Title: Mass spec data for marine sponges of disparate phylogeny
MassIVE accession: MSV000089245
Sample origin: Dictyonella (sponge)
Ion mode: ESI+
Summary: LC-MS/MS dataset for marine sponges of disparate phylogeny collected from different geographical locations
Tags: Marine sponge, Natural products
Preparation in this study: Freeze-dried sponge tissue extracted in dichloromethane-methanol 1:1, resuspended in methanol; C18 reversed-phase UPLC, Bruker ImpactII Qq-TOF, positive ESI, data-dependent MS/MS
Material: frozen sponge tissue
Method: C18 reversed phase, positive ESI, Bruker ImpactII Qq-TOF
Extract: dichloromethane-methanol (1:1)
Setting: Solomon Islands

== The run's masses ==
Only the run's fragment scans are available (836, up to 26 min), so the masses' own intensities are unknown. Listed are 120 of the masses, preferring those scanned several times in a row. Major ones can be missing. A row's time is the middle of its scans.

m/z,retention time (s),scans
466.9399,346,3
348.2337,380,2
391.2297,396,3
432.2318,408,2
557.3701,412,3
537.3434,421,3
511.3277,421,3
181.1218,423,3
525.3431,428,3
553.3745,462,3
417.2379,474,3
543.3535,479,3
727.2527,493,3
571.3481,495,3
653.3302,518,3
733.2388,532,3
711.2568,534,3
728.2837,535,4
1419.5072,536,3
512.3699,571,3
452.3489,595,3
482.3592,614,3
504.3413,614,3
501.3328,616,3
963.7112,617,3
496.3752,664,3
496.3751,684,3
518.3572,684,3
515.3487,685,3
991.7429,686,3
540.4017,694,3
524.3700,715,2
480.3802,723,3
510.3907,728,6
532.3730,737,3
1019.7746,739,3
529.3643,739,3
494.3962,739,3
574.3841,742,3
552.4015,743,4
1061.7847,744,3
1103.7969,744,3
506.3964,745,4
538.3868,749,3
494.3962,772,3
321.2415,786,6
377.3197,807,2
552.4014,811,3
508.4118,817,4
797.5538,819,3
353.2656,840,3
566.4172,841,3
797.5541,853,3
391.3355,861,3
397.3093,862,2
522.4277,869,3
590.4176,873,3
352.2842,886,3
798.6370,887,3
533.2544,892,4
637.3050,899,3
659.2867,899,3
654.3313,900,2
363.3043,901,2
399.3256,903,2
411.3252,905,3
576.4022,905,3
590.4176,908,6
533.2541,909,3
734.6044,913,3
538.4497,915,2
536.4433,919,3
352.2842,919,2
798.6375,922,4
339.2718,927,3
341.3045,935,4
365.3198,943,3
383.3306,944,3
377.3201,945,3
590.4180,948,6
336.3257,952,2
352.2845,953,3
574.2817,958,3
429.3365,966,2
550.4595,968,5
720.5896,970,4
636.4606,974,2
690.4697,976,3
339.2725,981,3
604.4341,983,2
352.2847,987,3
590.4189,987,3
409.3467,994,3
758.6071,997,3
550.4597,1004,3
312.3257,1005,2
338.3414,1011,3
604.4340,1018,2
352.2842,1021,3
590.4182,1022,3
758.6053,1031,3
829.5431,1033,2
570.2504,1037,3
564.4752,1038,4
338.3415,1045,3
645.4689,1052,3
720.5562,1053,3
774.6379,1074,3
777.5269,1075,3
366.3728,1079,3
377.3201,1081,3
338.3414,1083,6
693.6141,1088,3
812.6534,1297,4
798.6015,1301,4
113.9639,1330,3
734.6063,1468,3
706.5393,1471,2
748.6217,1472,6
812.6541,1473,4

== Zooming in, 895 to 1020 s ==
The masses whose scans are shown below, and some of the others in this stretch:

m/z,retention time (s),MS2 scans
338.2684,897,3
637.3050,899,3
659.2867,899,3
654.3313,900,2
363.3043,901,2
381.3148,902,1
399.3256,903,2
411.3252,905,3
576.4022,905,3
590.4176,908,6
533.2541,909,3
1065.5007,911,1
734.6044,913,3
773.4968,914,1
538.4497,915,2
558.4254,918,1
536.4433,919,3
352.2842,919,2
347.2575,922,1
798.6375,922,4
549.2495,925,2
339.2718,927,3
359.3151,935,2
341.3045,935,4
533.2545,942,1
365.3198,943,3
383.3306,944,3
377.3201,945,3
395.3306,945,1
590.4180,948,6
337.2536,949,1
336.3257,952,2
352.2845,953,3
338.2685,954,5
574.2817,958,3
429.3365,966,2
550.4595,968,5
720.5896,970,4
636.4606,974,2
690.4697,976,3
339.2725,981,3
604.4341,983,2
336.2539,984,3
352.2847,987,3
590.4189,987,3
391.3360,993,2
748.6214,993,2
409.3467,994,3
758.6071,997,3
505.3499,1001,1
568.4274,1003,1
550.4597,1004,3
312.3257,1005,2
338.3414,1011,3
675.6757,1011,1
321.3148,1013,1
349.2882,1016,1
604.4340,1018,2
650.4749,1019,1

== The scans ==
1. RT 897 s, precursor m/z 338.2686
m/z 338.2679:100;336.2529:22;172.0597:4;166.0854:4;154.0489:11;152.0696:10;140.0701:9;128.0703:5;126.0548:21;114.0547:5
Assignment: Composition C20H36NO3+; not identified further. Likely class: Organooxygen compounds.

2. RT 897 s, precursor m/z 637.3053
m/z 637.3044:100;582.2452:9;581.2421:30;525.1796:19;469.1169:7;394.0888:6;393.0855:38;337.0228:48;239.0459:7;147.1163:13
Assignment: Assigned ions: 581.2421 C29H43O8P2+, 525.1796 C25H35O8P2+, 393.0855 C15H23O8P2+, 337.0228 C11H15O8P2+, 239.0459 C11H12O4P+, 147.1163 C11H15+. Ion formula probably C33H51O8P2+.
Candidates for C33H50O8P2 [M+H]+, with the chance of each:
  CC(C)(C)c1ccc(OP2(=O)OCC3(CO2)COP(=O)(Oc2ccc(C(C)(C)C)cc2C(C)(C)C)OC3)c(C(C)(C)C)c1, p=0.47
  not listed, p=0.53

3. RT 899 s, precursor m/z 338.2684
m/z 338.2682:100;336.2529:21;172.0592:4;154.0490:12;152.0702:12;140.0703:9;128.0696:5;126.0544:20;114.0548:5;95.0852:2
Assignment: Assigned ions: 154.0490 C7H8NO3+, 152.0702 C8H10NO2+, 140.0703 C7H10NO2+, 126.0544 C6H8NO2+. Composition C20H36NO3+; not identified further. Likely class: Organooxygen compounds.

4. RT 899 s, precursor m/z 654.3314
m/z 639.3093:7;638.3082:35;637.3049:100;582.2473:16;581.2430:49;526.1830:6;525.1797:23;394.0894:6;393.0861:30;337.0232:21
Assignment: Ion formula probably C33H54NO8P2+. This ion alone may not settle the call.

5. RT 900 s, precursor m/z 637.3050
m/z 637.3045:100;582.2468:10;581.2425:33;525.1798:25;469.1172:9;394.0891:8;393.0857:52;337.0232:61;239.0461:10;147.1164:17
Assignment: Peaks explained: 581.2425 C29H43O8P2+, 393.0857 C15H23O8P2+, 337.0232 C11H15O8P2+. Ion formula probably C33H51O8P2+.
Candidates for C33H50O8P2 [M+H]+, with the chance of each:
  CC(C)(C)c1ccc(OP2(=O)OCC3(CO2)COP(=O)(Oc2ccc(C(C)(C)C)cc2C(C)(C)C)OC3)c(C(C)(C)C)c1, p=0.47
  not listed, p=0.53

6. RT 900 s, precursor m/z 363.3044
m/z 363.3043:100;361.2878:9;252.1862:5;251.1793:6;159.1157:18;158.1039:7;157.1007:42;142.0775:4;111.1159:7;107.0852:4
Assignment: Assigned ions: 159.1157 C12H15+, 157.1007 C12H13+. Ion formula probably C27H39+.
Candidates for C27H42O2 [M+H-2H2O]+, with the chance of each:
  CC(C)=CCCC(C)C1CCC2C3=CC=C4CC(O)CC(O)C4(C)C3CCC21C, p=0.18
  CC(C)=CCCC(C)C1CCC2C(C=CC3=C(C)C(O)CC(O)C3)=CCCC21C, p=0.07
  CC(C)CC=CC(C)C1CCC2C3=CC=C4C(O)C(O)CCC4(C)C3CCC21C (in silico), p=0.03
  not listed, p=0.72

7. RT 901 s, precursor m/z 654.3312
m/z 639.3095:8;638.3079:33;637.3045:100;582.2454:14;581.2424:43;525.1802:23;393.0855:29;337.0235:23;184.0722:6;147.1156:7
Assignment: Ion formula probably C33H54NO8P2+. The call may need more than this one scan.
Candidates for C33H50O8P2 [M+NH4]+, with the chance of each:
  CC(C)(C)c1ccc(OP2(=O)OCC3(CO2)COP(=O)(Oc2ccc(C(C)(C)C)cc2C(C)(C)C)OC3)c(C(C)(C)C)c1, p=0.34
  not listed, p=0.66

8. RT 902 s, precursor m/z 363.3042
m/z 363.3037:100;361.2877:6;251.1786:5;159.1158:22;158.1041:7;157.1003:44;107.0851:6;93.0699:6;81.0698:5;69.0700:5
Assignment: Assigned product ions: 159.1158 C12H15+, 157.1003 C12H13+, 107.0851 C8H11+, 93.0699 C7H9+. Ion formula probably C27H39+.
Candidates for C27H42O2 [M+H-2H2O]+, with the chance of each:
  CC(C)=CCCC(C)C1CCC2C3=CC=C4CC(O)CC(O)C4(C)C3CCC21C, p=0.18
  CC(C)=CCCC(C)C1CCC2C(C=CC3=C(C)C(O)CC(O)C3)=CCCC21C, p=0.07
  CC(C)CC=CC(C)C1CCC2C3=CC=C4C(O)C(O)CCC4(C)C3CCC21C (in silico), p=0.03
  not listed, p=0.72

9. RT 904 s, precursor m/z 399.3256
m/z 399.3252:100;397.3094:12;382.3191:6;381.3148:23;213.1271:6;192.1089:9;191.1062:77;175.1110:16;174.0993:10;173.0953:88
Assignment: Assigned product ions: 381.3148 C27H41O+, 213.1271 C15H17O+, 191.1062 C12H15O2+, 175.1110 C12H15O+, 173.0953 C12H13O+. Likely formula C27H42O2 ([M+H]+, ion C27H43O2+). Likely class: Steroids and steroid derivatives.
Candidates for C27H42O2 [M+H]+, with the chance of each:
  CC(C)CCCC(C)C1CCC2C3=C(CCC21C)C1(C)CCC(O)CC1=CC3=O, p=0.44
  CC1=C(C=CC2=CCCC3(C)C2CCC3C(C)CCCC(C)C)CC(O)CC1=O, p=0.06
  not listed, p=0.50

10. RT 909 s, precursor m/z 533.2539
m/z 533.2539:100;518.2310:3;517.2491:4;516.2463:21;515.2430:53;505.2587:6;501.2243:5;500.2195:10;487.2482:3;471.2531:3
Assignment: Fragment formulas: 515.2430 C33H31N4O2+, 505.2587 C32H33N4O2+, 487.2482 C32H31N4O+, 471.2531 C32H31N4+. Ion formula probably C33H33N4O3+.

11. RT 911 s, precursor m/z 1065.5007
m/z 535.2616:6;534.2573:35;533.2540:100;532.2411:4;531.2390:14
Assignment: Ion formula probably C66H65N8O6+. This ion alone may not settle the call. Much of the strong signal is not assigned to this ion.

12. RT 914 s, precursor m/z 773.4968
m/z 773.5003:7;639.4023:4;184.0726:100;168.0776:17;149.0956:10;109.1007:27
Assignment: Fragments with one fitting formula: 149.0956 C10H13O+, 109.1007 C8H13+.

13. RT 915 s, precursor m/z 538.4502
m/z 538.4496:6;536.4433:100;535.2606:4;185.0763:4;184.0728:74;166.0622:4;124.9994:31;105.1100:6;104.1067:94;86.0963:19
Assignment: Ion formula probably C29H63NO5P+. The selected precursor is its M+2 isotope peak.

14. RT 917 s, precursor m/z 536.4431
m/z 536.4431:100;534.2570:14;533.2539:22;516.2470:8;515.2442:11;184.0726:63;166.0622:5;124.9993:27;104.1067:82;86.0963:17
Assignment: Assigned product ions: 124.9993 C2H6O4P+, 104.1067 C5H14NO+. Likely formula C29H62NO5P ([M+H]+, ion C29H63NO5P+). Likely class: Glycerophospholipids.
Candidates for C29H62NO5P [M+H]+, with the chance of each:
  CCCCCCCCCCCCCCCCCCCCCCC(O)COP(=O)([O-])OCC[N+](C)(C)C (in silico), p=0.06
  CCCCCCCCCCCCCCCCCCCCC(COP(=O)([O-])OCC[N+](C)(C)C)OCC (in silico), p=0.04
  CCCCCCCCCCCCCCCCCCCCCC(CO)COP(=O)([O-])OCC[N+](C)(C)C (in silico), p=0.03
  CCCCCCCCCCCCCCCCCCCCCC(COP(=O)([O-])OCC[N+](C)(C)C)OC (in silico), p=0.03
  not listed, p=0.84

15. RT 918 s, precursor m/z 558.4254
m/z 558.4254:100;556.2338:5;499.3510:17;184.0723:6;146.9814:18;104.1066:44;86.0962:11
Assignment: Comes out with scan 14, and the two masses fit one molecule, C29H62NO5P, as [M+H]+ there and [M+Na]+ here. The ion is then C29H62NNaO5P+.

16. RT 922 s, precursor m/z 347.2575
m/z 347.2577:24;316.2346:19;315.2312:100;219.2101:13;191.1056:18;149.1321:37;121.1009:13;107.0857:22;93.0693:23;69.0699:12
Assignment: Assigned ions: 315.2312 C21H31O2+, 149.1321 C11H17+, 93.0693 C7H9+. Likely formula C22H34O3 ([M+H]+, ion C22H35O3+).
Candidates for C22H34O3 [M+H]+, with the chance of each:
  Volemolide, COC12CCC3(C)C(CCC3C(C)C=CC(C)C(C)C)C1=CC(=O)O2, p=0.37
  COC(=O)C1=CC(=O)CCC2(C)C1CCC2C(C)C=CC(C)C(C)C, p=0.06
  Demethylincisterol A5, CC(=CC(C)C1CCC2C3=CC(=O)OC3(O)CCC21C)C(C)C(C)C, p=0.04
  not listed, p=0.53

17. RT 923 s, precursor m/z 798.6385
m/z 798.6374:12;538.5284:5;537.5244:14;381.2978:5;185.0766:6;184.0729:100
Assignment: Peaks explained: 537.5244 C35H69O3+, 381.2978 C23H41O4+. [M+H]+ of PC O-38:3, C46H88NO7P (rule-based lipid annotation).

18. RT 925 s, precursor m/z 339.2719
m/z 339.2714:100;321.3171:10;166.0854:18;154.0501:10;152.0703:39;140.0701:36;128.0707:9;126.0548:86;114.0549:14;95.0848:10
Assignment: [M+H]+ of C20H35NO3; a weak lead is CCCCCCCCCCCCCC(=O)c1c(O)c(C)n(C)c1O or something close to it. The selected precursor is its M+1 isotope peak.

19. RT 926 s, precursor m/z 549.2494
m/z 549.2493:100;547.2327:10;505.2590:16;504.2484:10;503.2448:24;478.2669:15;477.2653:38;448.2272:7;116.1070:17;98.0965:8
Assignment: Peaks explained: 503.2448 C32H31N4O2+, 477.2653 C31H33N4O+, 116.1070 C6H14NO+. Likely formula C33H32N4O4 ([M+H]+, ion C33H33N4O4+). Likely class: Tetrapyrroles and derivatives.
Candidates for C33H32N4O4 [M+H]+, with the chance of each:
  C=Cc1c(C)c2cc3nc4c5c6nc(cc7[nH]c(cc1[nH]2)c(C)c7CC)C(C)=C6C(=O)OC5(O)C(=O)CCC4C3C, p=0.35
  C=CC1=C(C)c2cc3[nH]c(c4c5[nH]c(cc6nc(cc1n2)C(C)=C6CC)c(C)c5C(=O)OC4=O)C(CCC=O)C3C (in silico), p=0.04
  not listed, p=0.61

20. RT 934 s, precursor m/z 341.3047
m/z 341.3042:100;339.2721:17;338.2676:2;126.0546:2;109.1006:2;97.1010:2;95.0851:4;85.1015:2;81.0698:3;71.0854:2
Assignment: Fragment formulas: 95.0851 C7H11+, 81.0698 C6H9+, 71.0854 C5H11+. Ion formula probably C21H41O3+.

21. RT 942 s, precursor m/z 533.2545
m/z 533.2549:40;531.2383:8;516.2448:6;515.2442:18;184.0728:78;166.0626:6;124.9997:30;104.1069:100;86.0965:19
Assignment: Mass differences fit H2O to 515.2442. Fragments with one fitting formula: 104.1069 C5H14NO+, 86.0965 C5H12N+.

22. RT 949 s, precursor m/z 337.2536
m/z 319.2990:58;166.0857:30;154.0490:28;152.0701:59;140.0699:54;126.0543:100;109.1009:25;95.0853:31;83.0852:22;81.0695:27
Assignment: Fragments with one fitting formula: 109.1009 C8H13+, 95.0853 C7H11+, 83.0852 C6H11+, 81.0695 C6H9+.

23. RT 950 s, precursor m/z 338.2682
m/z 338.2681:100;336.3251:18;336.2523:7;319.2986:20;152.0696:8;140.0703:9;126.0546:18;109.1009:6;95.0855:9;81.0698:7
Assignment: Fragment formulas: 152.0696 C8H10NO2+, 140.0703 C7H10NO2+, 126.0546 C6H8NO2+, 95.0855 C7H11+. Composition C20H36NO3+; not identified further.

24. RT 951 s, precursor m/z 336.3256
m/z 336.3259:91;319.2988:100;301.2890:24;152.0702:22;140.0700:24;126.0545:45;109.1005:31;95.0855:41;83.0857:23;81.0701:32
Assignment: A weak lead: FA 22:2 amide, C22H41NO, [M+H]+. This scan alone may not settle the call.

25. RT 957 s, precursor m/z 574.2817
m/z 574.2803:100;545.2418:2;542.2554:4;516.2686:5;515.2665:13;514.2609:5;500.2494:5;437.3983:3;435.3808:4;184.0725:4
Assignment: Mass differences fit CH4O to 542.2554, C2H4O2 to 514.2609.

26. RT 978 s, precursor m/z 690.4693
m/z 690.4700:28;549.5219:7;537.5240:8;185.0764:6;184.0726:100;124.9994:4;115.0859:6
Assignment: A weak lead: PC 28:2;O, C36H68NO9P, [M+H]+. This scan alone may not settle the call.

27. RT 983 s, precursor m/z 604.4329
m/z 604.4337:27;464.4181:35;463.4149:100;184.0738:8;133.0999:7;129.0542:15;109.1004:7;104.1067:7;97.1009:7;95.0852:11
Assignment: Assigned ions: 463.4149 C30H55O3+, 133.0999 C10H13+, 129.0542 C6H9O3+, 95.0852 C7H11+. Ion formula probably C32H63NO7P+. Likely class: Glycerophospholipids.

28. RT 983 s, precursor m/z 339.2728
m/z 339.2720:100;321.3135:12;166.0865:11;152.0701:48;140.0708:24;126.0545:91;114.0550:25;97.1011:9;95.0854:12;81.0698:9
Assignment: Likely formula C20H35NO3 ([M+H]+, ion C20H36NO3+). The selected precursor is its M+1 isotope peak.

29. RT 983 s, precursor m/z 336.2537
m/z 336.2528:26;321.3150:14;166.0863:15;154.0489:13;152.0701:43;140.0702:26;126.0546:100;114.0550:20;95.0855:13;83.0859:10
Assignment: Assigned ions: 152.0701 C8H10NO2+, 126.0546 C6H8NO2+. Likely formula C20H33NO3 ([M+H]+, ion C20H34NO3+).

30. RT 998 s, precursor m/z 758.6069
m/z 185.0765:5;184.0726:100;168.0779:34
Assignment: Ion formula probably C43H85NO7P+. Likely class: Glycerophospholipids.

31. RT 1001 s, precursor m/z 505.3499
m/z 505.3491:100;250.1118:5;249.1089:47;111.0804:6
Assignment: Fragment formulas: 249.1089 C12H18NaO4+, 111.0804 C7H11O+. Ion formula probably C28H50NaO6+.

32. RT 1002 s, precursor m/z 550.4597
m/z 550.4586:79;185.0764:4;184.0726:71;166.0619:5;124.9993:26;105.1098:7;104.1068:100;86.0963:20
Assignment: Likely formula C30H64NO5P ([M+H]+, ion C30H65NO5P+).
Candidates for C30H64NO5P [M+H]+, with the chance of each:
  CCCCCCCCCCCCCCCCCCCCCCC(CO)COP(=O)([O-])OCC[N+](C)(C)C (in silico), p=0.09
  CCCCCCCCCCCCCCCCCCCCCCC(COP(=O)([O-])OCC[N+](C)(C)C)OC (in silico), p=0.06
  not listed, p=0.85

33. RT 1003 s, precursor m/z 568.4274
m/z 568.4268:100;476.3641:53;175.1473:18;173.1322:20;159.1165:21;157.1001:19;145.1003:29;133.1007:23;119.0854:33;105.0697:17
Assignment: Fragments with one fitting formula: 173.1322 C13H17+, 159.1165 C12H15+, 145.1003 C11H13+, 133.1007 C10H13+, 119.0854 C9H11+.

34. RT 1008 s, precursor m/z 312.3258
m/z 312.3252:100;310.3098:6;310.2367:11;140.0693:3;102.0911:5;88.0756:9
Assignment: Assigned ions: 102.0911 C5H12NO+, 88.0756 C4H10NO+. Ion formula probably C20H42NO+.

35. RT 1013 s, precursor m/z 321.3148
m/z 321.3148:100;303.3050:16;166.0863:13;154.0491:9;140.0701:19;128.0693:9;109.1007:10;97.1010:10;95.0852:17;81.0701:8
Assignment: Ion formula probably C22H41O+.

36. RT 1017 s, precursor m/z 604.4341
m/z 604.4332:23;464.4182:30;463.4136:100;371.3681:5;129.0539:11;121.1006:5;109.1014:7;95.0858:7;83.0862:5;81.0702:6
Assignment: Peaks explained: 463.4136 C30H55O3+, 129.0539 C6H9O3+. Ion formula probably C32H63NO7P+. Likely class: Glycerophospholipids.

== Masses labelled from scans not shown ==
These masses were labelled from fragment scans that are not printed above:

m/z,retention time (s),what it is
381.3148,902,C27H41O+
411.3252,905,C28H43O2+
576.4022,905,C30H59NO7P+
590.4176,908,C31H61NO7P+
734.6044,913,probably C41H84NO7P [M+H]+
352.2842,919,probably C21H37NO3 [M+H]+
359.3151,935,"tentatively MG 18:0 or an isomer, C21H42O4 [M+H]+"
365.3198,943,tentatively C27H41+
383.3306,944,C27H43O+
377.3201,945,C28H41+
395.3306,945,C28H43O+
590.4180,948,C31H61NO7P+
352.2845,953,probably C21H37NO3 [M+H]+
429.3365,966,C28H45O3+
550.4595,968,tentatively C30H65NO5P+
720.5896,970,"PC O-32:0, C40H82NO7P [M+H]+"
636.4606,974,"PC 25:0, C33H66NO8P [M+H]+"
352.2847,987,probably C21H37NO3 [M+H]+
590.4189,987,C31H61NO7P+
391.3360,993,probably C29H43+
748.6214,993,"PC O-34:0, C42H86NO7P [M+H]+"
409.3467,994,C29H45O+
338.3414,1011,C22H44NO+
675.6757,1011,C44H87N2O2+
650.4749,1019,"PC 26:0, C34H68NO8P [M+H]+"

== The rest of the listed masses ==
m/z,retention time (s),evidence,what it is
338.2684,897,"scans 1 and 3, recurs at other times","C20H36NO3+ (perhaps background, or a peak's tail)"
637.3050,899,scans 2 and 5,tentatively C33H51O8P2+
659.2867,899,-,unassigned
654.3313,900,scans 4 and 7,tentatively C33H54NO8P2+
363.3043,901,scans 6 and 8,tentatively C27H39+
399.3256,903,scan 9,probably C27H42O2 [M+H]+
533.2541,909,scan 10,tentatively C33H33N4O3+
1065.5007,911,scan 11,tentatively C66H65N8O6+ (the spectrum may be mixed)
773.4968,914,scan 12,unassigned
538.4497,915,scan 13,perhaps an isotope peak of C29H63NO5P+
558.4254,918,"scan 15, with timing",probably [M+Na]+ of the molecule that gives 536.4433 (C29H62NO5P)
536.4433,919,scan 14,probably C29H62NO5P [M+H]+
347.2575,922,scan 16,probably C22H34O3 [M+H]+
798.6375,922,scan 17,"PC O-38:3, C46H88NO7P [M+H]+"
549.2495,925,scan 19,probably C33H32N4O4 [M+H]+
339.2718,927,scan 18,perhaps an isotope peak of C20H36NO3+
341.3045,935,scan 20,tentatively C21H41O3+
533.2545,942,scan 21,unassigned
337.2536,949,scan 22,unassigned
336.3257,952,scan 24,"tentatively FA 22:2 amide, C22H41NO [M+H]+, usually a lab contaminant"
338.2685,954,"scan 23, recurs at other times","C20H36NO3+ (perhaps background, or a peak's tail)"
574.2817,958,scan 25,unassigned
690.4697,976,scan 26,"tentatively PC 28:2;O, C36H68NO9P [M+H]+"
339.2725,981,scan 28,perhaps an isotope peak of C20H36NO3+
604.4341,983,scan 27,tentatively C32H63NO7P+
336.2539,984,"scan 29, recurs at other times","probably C20H33NO3 [M+H]+ (perhaps background, or a peak's tail)"
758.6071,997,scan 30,tentatively C43H85NO7P+
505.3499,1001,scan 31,tentatively C28H50NaO6+
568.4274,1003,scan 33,unassigned
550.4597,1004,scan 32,probably C30H64NO5P [M+H]+
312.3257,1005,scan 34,tentatively C20H42NO+
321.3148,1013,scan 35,tentatively C22H41O+
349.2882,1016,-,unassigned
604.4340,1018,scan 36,tentatively C32H63NO7P+

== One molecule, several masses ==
- At 919 s, 2 masses probably come from one molecule, C29H62NO5P: 536.4433 [M+H]+ and 558.4254 [M+Na]+.